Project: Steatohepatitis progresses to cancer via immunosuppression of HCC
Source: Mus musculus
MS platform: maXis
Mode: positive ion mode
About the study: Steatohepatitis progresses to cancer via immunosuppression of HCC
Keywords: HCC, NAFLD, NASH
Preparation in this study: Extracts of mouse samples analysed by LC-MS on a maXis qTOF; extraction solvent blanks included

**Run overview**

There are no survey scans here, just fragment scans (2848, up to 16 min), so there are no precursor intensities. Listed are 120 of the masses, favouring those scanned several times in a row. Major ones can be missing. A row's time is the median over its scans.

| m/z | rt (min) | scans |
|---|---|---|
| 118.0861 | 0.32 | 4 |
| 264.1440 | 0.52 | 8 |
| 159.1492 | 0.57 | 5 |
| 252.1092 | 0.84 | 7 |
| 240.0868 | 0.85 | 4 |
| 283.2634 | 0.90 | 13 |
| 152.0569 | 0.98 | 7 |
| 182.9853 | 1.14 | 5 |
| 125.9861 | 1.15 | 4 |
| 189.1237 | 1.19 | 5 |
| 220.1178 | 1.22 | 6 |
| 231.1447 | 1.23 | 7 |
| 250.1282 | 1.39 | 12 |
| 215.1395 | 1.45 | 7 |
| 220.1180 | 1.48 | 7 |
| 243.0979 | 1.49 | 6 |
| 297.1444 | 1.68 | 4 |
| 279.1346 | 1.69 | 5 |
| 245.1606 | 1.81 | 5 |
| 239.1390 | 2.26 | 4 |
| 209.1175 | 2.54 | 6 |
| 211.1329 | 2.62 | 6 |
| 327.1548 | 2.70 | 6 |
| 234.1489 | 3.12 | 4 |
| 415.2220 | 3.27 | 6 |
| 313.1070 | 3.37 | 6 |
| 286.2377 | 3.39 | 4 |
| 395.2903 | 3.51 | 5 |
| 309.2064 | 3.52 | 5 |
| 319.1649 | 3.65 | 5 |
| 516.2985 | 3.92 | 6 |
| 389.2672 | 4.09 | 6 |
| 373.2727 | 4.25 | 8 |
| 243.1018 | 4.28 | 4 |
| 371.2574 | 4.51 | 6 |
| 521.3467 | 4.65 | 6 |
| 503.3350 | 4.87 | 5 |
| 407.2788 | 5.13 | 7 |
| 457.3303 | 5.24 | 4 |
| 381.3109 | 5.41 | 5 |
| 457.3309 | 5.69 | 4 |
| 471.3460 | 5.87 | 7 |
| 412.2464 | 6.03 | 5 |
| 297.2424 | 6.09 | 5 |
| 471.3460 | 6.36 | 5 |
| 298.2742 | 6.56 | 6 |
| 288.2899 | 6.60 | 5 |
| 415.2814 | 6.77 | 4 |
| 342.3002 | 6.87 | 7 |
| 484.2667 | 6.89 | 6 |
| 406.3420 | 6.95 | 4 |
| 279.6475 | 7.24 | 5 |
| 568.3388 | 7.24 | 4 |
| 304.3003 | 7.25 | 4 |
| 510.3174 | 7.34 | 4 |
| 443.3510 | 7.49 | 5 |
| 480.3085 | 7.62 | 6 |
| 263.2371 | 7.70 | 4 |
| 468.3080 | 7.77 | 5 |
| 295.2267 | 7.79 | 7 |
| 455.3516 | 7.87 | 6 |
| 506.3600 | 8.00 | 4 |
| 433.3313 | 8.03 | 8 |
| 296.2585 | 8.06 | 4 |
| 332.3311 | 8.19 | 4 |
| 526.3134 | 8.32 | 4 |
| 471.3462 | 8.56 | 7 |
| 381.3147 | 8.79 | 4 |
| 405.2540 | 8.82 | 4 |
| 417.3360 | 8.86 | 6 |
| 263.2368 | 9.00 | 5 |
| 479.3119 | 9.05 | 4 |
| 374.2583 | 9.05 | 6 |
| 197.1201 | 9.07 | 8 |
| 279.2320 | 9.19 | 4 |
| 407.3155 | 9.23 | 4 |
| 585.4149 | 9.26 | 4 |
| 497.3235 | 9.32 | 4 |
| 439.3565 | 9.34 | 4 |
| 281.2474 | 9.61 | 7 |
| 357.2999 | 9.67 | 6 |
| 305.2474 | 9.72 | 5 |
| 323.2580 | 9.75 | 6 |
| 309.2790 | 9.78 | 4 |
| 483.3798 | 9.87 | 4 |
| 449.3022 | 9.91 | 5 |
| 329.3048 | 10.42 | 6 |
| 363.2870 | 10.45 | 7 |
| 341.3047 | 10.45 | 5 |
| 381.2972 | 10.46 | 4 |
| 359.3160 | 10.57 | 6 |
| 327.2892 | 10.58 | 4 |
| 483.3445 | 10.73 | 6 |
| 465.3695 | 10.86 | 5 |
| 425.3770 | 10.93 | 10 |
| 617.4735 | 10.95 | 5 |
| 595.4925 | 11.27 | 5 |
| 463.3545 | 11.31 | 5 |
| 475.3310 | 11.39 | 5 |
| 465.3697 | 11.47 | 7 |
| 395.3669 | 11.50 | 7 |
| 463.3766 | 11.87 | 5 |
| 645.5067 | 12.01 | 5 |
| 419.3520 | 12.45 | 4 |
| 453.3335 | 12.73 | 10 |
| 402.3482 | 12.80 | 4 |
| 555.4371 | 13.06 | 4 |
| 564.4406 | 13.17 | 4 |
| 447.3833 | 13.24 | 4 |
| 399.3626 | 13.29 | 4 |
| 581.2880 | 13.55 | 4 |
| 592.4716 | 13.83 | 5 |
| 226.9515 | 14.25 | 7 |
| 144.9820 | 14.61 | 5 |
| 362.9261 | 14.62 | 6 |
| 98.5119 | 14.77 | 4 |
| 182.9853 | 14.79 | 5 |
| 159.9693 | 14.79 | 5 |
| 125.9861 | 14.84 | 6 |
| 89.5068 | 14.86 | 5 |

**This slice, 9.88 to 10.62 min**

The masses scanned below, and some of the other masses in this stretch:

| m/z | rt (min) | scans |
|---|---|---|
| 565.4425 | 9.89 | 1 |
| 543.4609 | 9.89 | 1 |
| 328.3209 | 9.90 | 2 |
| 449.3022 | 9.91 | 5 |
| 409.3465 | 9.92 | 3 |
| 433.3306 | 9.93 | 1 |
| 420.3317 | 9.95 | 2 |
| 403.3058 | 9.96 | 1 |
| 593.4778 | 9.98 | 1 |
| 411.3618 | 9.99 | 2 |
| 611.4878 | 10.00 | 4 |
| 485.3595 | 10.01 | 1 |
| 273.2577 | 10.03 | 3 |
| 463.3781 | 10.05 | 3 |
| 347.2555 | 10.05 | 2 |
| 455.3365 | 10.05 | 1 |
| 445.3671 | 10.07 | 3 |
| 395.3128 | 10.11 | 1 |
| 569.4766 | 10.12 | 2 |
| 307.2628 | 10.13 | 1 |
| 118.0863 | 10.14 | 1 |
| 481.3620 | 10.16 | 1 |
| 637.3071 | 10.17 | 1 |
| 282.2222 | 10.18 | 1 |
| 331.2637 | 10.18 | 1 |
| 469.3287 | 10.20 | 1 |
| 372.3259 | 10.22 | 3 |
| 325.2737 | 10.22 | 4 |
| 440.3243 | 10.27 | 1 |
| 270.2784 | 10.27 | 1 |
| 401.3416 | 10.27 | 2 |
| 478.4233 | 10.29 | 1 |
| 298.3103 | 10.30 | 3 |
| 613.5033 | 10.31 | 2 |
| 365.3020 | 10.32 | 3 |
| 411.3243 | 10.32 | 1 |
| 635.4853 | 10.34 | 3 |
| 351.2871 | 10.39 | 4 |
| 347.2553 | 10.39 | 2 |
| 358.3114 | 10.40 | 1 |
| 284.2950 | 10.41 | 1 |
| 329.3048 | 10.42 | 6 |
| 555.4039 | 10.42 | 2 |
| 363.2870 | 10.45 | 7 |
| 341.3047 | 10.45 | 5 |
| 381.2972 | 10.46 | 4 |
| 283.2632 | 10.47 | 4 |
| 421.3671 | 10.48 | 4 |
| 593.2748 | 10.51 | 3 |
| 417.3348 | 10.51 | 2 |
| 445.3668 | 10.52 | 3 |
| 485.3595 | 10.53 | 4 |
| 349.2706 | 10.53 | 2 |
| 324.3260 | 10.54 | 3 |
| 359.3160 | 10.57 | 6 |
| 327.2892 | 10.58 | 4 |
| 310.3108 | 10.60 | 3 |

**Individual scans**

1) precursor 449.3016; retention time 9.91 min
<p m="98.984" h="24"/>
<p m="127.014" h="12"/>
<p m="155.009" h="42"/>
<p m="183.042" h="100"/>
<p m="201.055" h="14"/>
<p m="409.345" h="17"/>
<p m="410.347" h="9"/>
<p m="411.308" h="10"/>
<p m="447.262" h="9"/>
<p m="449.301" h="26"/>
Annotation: Tentative composition C23H46O6P+. This scan alone may not settle the call.
Ranked candidates for C23H45O6P [M+H]+:
- CCCCCCCCC=CCCCCCCCC1OCC(COP(=O)(OC)OC)O1, p=0.15
- none of these, p=0.85

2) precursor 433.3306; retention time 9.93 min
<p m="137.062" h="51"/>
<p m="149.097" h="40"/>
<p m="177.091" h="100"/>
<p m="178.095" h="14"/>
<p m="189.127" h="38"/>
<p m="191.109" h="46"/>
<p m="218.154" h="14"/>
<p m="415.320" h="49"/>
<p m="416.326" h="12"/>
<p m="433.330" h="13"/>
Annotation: Losses from the precursor: H2O to 415.320. Peaks explained: 415.320 C27H43O3+, 177.091 C11H13O2+. The ion is C27H45O4+.

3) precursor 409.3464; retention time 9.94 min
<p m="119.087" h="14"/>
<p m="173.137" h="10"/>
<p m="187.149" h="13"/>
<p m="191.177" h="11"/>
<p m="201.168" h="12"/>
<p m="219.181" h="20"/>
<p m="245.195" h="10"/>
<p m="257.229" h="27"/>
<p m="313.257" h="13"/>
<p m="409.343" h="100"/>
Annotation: Not annotated.

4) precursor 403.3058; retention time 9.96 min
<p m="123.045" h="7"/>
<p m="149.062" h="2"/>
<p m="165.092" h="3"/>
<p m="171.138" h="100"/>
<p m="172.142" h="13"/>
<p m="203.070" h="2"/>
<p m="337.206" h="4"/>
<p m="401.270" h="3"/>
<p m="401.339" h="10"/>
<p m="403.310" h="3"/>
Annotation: [M+H]+ of C22H42O6; best candidate, uncertain: Triethylene glycol bis(2-ethylhexanoate), CCCCC(CC)C(=O)OCCOCCOCCOC(=O)C(CC)CCCC.
Ranked candidates for C22H42O6 [M+H]+:
- Triethylene glycol bis(2-ethylhexanoate), CCCCC(CC)C(=O)OCCOCCOCCOC(=O)C(CC)CCCC, p=0.64
- none of these, p=0.36

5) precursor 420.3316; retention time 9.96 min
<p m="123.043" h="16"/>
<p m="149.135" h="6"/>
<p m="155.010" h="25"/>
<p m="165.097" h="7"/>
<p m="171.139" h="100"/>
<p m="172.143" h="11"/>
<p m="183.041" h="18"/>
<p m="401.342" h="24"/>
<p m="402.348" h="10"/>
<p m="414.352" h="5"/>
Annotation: Elutes with scan 4, and the two masses fit one molecule, C22H42O6, as [M+H]+ there and [M+NH4]+ here. Fragments: 171.139 C10H19O2+, 123.043 C7H7O2+. [M+NH4]+ of C22H42O6; probably Triethylene glycol bis(2-ethylhexanoate), CCCCC(CC)C(=O)OCCOCCOCCOC(=O)C(CC)CCCC or a near isomer.
Ranked candidates for C22H42O6 [M+NH4]+:
- Triethylene glycol bis(2-ethylhexanoate), CCCCC(CC)C(=O)OCCOCCOCCOC(=O)C(CC)CCCC, p=0.43
- 2-[2-(2-octanoyloxyethoxy)ethoxy]ethyl octanoate, CCCCCCCC(=O)OCCOCCOCCOC(=O)CCCCCCC, p=0.03
- none of these, p=0.54

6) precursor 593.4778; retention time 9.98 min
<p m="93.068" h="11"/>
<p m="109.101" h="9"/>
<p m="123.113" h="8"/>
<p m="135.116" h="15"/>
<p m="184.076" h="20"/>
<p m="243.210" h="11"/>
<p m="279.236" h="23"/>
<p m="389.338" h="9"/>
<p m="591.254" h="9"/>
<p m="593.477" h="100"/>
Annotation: Small ions: 135.116 C10H15+, 109.101 C8H13+.

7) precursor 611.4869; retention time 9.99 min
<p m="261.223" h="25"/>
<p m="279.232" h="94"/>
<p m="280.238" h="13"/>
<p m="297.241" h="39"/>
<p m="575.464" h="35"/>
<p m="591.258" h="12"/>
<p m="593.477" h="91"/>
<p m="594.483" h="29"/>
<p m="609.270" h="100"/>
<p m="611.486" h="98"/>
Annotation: Losses from the precursor: H2O to 593.477, 2 H2O to 575.464. Fragment formulas: 593.477 C36H65O6+, 575.464 C36H63O5+, 279.232 C18H31O2+. Tentative composition C36H67O7+.

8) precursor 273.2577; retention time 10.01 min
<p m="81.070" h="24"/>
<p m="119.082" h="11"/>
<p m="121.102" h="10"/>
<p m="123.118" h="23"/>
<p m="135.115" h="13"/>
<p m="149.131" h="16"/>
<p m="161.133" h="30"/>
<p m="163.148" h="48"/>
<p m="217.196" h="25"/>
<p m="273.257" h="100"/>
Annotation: Fragment formulas: 217.196 C16H25+, 163.148 C12H19+, 161.133 C12H17+, 81.070 C6H9+. The ion is C20H33+.

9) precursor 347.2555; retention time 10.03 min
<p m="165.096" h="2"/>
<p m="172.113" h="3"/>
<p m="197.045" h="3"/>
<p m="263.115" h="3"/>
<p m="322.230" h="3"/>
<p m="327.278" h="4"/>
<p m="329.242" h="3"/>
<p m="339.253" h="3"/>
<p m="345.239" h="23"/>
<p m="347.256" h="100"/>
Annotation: Tentative composition C20H36NaO3+. This ion alone may not settle the call.

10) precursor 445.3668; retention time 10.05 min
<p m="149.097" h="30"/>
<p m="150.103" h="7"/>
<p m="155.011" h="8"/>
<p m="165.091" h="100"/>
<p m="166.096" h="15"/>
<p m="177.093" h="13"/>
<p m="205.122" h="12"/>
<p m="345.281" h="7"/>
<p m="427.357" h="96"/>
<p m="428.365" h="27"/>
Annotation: Losses from the precursor: H2O to 427.357. Ion C29H49O3+, likely [M+H]+ of C29H48O3; structure open. This scan alone may not settle the call.

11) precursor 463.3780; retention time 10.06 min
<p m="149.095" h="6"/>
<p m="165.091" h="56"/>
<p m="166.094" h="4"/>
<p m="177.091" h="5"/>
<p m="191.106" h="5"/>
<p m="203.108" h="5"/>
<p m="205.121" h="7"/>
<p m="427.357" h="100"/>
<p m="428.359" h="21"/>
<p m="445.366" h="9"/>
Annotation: Losses from the precursor: 2 H2O to 427.357. Assigned product ions: 445.366 C29H49O3+, 427.357 C29H47O2+, 165.091 C10H13O2+. [M+H]+ of C29H50O4; a weak lead is Cc1c(C)c2c(c(C)c1O)CCC(C)(CCCC(C)CCCC(C)(O)CCCC(C)(C)O)O2 or something close to it. Likely class: Prenol lipids.
Ranked candidates for C29H50O4 [M+H]+:
- Cc1c(C)c2c(c(C)c1O)CCC(C)(CCCC(C)CCCC(C)(O)CCCC(C)(C)O)O2, p=0.37
- CC1=C(C)C(=O)C(CCC(C)(O)CCCC(C)CCCC(C)CCCC(C)(C)O)=C(C)C1=O, p=0.10
- Cc1c(C)c2c(c(C)c1O)CCC(C)(CCCC(C)CC(O)CC(C)CCCC(C)(C)O)O2, p=0.09
- Cc1c(C)c2c(c(C)c1O)CC(O)C(C)(CCCC(C)CCCC(C)CCCC(C)CO)O2 (in silico), p=0.04
- none of these, p=0.40

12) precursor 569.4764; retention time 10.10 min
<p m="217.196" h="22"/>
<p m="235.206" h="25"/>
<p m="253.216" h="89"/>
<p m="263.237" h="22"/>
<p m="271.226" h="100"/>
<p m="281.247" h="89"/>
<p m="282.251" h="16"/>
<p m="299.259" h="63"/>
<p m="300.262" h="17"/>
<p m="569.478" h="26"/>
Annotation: Peaks explained: 271.226 C16H31O3+, 253.216 C16H29O2+. Tentative composition C34H65O6+.

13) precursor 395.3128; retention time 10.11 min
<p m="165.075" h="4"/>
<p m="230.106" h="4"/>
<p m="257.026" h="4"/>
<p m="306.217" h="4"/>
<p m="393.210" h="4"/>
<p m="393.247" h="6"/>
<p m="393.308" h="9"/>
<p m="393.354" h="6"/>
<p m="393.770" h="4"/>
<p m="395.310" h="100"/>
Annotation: No confident match or formula.

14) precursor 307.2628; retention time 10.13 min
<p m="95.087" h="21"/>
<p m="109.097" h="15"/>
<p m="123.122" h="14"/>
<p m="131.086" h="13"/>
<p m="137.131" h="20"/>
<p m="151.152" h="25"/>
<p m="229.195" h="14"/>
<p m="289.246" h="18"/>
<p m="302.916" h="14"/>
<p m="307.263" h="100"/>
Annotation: Tentative composition C20H35O2+. Much of the strong signal is not assigned to this ion.

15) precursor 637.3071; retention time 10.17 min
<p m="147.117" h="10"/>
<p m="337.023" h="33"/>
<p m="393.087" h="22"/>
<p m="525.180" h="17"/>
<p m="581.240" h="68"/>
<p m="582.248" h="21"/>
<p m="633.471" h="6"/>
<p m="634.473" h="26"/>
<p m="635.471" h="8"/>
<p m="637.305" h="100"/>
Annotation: Fragment formulas: 581.240 C29H43O8P2+, 337.023 C11H15O8P2+. Tentative composition C33H51O8P2+.
Ranked candidates for C33H50O8P2 [M+H]+:
- CC(C)(C)c1ccc(OP2(=O)OCC3(CO2)COP(=O)(Oc2ccc(C(C)(C)C)cc2C(C)(C)C)OC3)c(C(C)(C)C)c1, p=0.47
- none of these, p=0.53

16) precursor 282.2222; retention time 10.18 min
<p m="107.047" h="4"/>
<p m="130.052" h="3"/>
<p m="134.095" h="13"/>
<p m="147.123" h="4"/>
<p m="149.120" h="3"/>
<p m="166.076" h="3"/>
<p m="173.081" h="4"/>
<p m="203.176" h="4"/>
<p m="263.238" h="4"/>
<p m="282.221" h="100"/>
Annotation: Tentative composition C20H28N+.

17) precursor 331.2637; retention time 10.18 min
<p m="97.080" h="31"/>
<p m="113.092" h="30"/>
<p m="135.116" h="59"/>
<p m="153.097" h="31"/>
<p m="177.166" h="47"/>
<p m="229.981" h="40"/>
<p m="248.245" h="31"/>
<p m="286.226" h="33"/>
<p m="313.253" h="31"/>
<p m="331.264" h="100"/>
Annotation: Losses from the precursor: H2O to 313.253. Fragment formulas: 313.253 C22H33O+, 135.116 C10H15+. The ion is C22H35O2+. Much of the strong signal is not assigned to this ion.

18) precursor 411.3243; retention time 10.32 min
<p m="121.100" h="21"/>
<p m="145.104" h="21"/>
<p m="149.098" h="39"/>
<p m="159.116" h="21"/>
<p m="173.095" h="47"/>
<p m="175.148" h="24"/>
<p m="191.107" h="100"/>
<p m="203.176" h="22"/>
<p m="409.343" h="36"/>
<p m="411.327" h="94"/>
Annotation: Small ions: 159.116 C12H15+.

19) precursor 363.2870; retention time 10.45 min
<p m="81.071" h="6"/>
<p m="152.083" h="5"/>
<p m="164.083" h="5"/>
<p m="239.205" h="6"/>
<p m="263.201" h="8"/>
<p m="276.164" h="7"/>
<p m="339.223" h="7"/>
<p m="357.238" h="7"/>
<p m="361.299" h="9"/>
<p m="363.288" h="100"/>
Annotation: The ion is C21H40NaO3+. This ion alone may not settle the call.

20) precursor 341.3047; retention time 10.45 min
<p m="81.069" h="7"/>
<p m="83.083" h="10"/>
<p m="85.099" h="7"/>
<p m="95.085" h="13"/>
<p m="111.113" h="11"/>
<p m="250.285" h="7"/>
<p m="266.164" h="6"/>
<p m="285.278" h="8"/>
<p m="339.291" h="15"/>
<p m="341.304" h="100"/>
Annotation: Fragments: 285.278 C18H37O2+, 95.085 C7H11+, 81.069 C6H9+. The ion is C21H41O3+.

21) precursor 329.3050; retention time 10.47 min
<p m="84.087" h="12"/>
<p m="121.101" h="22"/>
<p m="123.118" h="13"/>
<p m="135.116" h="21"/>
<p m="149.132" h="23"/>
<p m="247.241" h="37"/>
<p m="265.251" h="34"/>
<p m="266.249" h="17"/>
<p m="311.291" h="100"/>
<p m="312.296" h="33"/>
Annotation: The ion is C20H41O3+. This scan alone may not settle the call.

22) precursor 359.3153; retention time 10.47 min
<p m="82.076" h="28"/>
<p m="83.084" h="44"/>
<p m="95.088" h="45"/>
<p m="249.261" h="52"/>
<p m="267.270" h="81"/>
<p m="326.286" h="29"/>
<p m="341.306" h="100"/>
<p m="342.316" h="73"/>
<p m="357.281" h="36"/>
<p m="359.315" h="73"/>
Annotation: Ion C21H43O4+, likely [M+H]+ of C21H42O4; structure open.

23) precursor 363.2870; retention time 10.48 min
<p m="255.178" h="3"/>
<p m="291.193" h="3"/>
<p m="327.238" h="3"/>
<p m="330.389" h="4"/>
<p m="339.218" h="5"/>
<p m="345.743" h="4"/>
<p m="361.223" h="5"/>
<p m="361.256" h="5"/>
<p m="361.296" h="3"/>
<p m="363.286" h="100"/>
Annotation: The ion is C21H40NaO3+. This ion alone may not settle the call.

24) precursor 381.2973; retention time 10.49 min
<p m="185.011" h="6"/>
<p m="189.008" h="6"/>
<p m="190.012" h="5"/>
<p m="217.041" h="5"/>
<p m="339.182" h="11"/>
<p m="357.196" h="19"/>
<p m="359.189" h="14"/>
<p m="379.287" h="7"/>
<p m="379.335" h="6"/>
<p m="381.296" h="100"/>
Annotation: Tentative composition C21H42NaO4+. This scan alone may not settle the call.

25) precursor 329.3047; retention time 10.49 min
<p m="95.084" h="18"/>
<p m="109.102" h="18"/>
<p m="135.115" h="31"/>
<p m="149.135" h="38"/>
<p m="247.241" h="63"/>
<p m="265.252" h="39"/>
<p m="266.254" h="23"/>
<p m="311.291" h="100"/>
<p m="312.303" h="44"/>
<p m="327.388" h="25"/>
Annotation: Peaks explained: 265.252 C18H33O+, 247.241 C18H31+, 95.084 C7H11+. The ion is C20H41O3+.

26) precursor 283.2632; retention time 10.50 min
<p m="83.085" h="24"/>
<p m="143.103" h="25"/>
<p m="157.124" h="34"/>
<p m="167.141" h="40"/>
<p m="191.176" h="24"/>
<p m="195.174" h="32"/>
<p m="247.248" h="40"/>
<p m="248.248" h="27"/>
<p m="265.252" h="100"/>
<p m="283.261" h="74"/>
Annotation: Losses from the precursor: H2O to 265.252. Small ions: 83.085 C6H11+.

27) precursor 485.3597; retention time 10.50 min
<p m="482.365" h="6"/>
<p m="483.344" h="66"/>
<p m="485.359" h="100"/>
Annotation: Tentative composition C29H50NaO4+. This ion alone may not settle the call.

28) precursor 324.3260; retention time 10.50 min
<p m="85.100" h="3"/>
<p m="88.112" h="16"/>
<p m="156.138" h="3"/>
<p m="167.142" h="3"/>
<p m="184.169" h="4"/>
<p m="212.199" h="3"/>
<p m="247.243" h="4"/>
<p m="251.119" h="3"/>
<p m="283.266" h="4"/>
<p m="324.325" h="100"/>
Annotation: Peaks explained: 247.243 C18H31+, 88.112 C5H14N+. Tentative composition C21H42NO+.

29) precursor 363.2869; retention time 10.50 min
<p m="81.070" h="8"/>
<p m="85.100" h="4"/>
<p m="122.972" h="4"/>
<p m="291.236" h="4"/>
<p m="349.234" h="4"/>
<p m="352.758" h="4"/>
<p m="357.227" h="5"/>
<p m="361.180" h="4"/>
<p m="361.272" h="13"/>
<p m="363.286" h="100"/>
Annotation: The ion is C21H40NaO3+. This ion alone may not settle the call.

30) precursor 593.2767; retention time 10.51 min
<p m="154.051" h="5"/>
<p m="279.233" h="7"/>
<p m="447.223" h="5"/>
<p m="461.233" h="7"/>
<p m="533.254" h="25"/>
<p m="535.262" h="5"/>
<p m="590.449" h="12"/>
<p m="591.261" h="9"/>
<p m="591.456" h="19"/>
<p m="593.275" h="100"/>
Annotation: Losses from the precursor: C2H4O2 to 533.254, C5H8O4 to 461.233. Tentative composition C35H37N4O5+. This scan alone may not settle the call.

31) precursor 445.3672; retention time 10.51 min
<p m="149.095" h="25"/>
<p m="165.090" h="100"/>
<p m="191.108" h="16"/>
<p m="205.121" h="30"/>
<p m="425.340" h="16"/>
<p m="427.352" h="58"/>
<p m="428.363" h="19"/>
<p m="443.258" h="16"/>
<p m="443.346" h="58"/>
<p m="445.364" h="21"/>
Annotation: Fragment formulas: 205.121 C13H17O2+, 165.090 C10H13O2+, 149.095 C10H13O+. Ion C29H49O3+, likely [M+H]+ of C29H48O3; structure open. Likely class: Prenol lipids.

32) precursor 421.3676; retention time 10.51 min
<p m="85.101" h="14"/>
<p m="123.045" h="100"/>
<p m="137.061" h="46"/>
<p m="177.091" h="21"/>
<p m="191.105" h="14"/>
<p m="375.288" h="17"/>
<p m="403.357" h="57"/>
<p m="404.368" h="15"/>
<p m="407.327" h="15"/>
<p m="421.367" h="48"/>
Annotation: Losses from the precursor: H2O to 403.357. Fragment formulas: 403.357 C27H47O2+, 177.091 C11H13O2+, 123.045 C7H7O2+, 85.101 C6H13+. Ion C27H49O3+, likely [M+H]+ of C27H48O3; structure open.

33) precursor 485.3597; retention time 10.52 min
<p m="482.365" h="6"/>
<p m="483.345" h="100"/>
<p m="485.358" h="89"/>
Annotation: Tentative composition C29H50NaO4+. This ion alone may not settle the call.

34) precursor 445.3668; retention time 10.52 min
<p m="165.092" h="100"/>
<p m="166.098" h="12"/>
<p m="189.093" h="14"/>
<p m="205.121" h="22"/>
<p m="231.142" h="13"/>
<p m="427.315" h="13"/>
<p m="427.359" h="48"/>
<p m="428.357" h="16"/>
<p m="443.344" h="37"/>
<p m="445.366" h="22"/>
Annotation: Tentative composition C29H49O3+.

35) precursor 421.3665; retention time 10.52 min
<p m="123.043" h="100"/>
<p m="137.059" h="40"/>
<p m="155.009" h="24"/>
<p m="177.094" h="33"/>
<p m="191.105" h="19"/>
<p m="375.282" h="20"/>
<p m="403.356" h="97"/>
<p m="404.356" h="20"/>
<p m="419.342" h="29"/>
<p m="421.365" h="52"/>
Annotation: Losses from the precursor: H2O to 403.356. The ion is C27H49O3+. This scan alone may not settle the call.

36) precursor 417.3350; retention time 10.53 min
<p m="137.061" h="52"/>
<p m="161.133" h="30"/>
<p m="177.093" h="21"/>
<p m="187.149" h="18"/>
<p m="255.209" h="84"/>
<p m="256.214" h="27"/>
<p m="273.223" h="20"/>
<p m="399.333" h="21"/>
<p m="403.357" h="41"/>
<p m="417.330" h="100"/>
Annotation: No annotation.

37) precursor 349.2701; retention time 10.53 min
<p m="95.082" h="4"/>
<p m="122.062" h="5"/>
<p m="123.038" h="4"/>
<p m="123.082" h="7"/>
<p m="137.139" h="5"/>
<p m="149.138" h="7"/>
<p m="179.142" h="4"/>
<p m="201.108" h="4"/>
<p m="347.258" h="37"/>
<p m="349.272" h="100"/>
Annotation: Tentative composition C20H38NaO3+. This ion alone may not settle the call.

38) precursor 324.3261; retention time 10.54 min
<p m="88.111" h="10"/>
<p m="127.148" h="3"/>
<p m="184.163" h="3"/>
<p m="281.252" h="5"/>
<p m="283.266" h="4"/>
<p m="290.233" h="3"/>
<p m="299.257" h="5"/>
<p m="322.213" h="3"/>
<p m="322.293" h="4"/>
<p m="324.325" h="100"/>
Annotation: Peaks explained: 127.148 C9H19+, 88.111 C5H14N+. Tentative composition C21H42NO+.

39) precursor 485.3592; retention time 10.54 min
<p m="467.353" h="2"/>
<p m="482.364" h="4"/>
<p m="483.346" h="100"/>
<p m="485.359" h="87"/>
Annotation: Tentative composition C29H50NaO4+. This ion alone may not settle the call.

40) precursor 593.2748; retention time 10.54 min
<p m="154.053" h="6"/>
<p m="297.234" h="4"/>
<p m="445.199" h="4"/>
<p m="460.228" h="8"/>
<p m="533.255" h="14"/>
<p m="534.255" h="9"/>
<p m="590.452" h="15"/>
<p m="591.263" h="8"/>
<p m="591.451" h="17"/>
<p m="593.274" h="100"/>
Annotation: Losses from the precursor: C2H4O2 to 533.255. Tentative composition C35H37N4O5+. This scan alone may not settle the call.

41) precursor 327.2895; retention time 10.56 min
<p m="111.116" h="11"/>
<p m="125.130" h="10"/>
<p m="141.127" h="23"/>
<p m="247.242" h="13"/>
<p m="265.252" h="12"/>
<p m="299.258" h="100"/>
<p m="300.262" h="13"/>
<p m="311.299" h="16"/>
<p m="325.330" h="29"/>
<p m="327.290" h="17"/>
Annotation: Losses from the precursor: C2H4 to 299.258. Tentative composition C20H39O3+. This scan alone may not settle the call.

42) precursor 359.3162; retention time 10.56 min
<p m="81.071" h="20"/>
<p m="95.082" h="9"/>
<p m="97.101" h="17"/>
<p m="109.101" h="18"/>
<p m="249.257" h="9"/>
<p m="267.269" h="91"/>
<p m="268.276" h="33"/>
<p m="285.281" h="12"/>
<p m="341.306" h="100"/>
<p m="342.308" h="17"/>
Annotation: Losses from the precursor: H2O to 341.306. A weak lead: MG 18:0, C21H42O4, [M+H]+.

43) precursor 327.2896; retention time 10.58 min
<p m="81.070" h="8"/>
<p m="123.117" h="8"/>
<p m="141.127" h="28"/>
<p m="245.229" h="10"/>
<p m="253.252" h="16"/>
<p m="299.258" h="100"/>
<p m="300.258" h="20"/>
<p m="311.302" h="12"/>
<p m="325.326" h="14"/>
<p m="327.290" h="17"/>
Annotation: Losses from the precursor: C2H4 to 299.258. Ion C20H39O3+, likely [M+H]+ of C20H38O3; structure open. This scan alone may not settle the call.

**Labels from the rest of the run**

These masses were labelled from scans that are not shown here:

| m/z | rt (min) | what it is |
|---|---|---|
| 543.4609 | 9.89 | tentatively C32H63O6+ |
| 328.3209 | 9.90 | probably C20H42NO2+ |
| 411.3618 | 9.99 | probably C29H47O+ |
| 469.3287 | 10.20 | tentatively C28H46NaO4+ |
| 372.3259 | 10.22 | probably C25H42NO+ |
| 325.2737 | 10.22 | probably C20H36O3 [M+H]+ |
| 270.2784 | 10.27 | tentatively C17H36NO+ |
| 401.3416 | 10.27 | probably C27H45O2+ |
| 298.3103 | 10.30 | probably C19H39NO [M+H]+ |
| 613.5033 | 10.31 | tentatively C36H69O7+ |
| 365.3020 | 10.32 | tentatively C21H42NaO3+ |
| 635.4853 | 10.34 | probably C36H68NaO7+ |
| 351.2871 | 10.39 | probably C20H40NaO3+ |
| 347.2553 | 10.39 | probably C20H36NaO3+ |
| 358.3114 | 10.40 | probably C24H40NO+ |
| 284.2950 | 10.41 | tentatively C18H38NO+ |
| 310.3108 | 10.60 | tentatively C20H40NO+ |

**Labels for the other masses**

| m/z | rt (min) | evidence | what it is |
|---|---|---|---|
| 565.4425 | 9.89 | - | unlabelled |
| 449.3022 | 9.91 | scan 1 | tentatively C23H46O6P+ |
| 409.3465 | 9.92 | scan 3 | unlabelled |
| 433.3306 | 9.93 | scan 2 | probably C27H45O4+ |
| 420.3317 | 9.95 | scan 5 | likely Triethylene glycol bis(2-ethylhexanoate) or an isomer, C22H42O6 [M+NH4]+, usually a lab contaminant |
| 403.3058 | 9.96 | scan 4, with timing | probably [M+H]+ of the molecule that gives 420.3317 (likely Triethylene glycol bis(2-ethylhexanoate) or an isomer), usually a lab contaminant |
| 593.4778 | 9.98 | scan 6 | unlabelled |
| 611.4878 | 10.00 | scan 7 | tentatively C36H67O7+ |
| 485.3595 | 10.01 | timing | probably [M+Na]+ of the molecule that gives 463.3781 (C29H50O4) |
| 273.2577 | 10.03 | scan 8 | C20H33+ |
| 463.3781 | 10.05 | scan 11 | tentatively Cc1c(C)c2c(c(C)c1O)CCC(C)(CCCC(C)CCCC(C)(O)CCCC(C)(C)O)O2 or an isomer, C29H50O4 [M+H]+ |
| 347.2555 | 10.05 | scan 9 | tentatively C20H36NaO3+ |
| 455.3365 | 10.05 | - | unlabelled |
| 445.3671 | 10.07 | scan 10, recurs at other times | probably C29H48O3 [M+H]+ (perhaps background, or a peak's tail) |
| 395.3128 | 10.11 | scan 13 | unlabelled |
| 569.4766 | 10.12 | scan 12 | tentatively C34H65O6+ |
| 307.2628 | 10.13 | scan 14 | tentatively C20H35O2+ (the spectrum may be mixed) |
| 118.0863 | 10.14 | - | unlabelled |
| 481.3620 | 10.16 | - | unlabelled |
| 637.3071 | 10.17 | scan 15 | tentatively C33H51O8P2+ |
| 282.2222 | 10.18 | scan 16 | tentatively C20H28N+ |
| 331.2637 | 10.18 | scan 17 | probably C22H35O2+ (the spectrum may be mixed) |
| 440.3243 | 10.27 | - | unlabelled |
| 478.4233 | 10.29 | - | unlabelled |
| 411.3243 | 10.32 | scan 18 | unlabelled |
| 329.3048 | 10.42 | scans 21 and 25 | probably C20H41O3+ |
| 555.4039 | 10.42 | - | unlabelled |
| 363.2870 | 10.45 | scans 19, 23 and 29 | probably C21H40NaO3+ |
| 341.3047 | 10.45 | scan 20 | probably C21H41O3+ |
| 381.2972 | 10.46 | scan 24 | tentatively C21H42NaO4+ |
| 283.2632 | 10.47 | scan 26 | unlabelled |
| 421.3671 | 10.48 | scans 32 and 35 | probably C27H48O3 [M+H]+ |
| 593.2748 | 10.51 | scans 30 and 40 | tentatively C35H37N4O5+ |
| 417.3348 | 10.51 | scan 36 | unlabelled |
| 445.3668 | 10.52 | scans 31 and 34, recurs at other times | probably C29H48O3 [M+H]+ (perhaps background, or a peak's tail) |
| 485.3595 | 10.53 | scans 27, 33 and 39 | tentatively C29H50NaO4+ |
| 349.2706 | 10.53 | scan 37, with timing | probably [M+Na]+ of the molecule that gives 327.2892 (C20H38O3) |
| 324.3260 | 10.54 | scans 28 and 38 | tentatively C21H42NO+ |
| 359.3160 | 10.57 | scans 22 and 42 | tentatively MG 18:0, C21H42O4 [M+H]+ |
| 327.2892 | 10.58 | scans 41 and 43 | probably C20H38O3 [M+H]+ |

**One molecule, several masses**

- At 9.95 min, 2 masses probably come from one molecule, likely Triethylene glycol bis(2-ethylhexanoate) or an isomer (C22H42O6), usually a lab contaminant: 420.3317 [M+NH4]+ and 403.3058 [M+H]+.
- At 10.05 min, 2 masses probably come from one molecule, tentatively Cc1c(C)c2c(c(C)c1O)CCC(C)(CCCC(C)CCCC(C)(O)CCCC(C)(C)O)O2 or an isomer (C29H50O4): 463.3781 [M+H]+ and 485.3595 [M+Na]+.
- At 10.58 min, 2 masses probably come from one molecule, C20H38O3: 327.2892 [M+H]+ and 349.2706 [M+Na]+.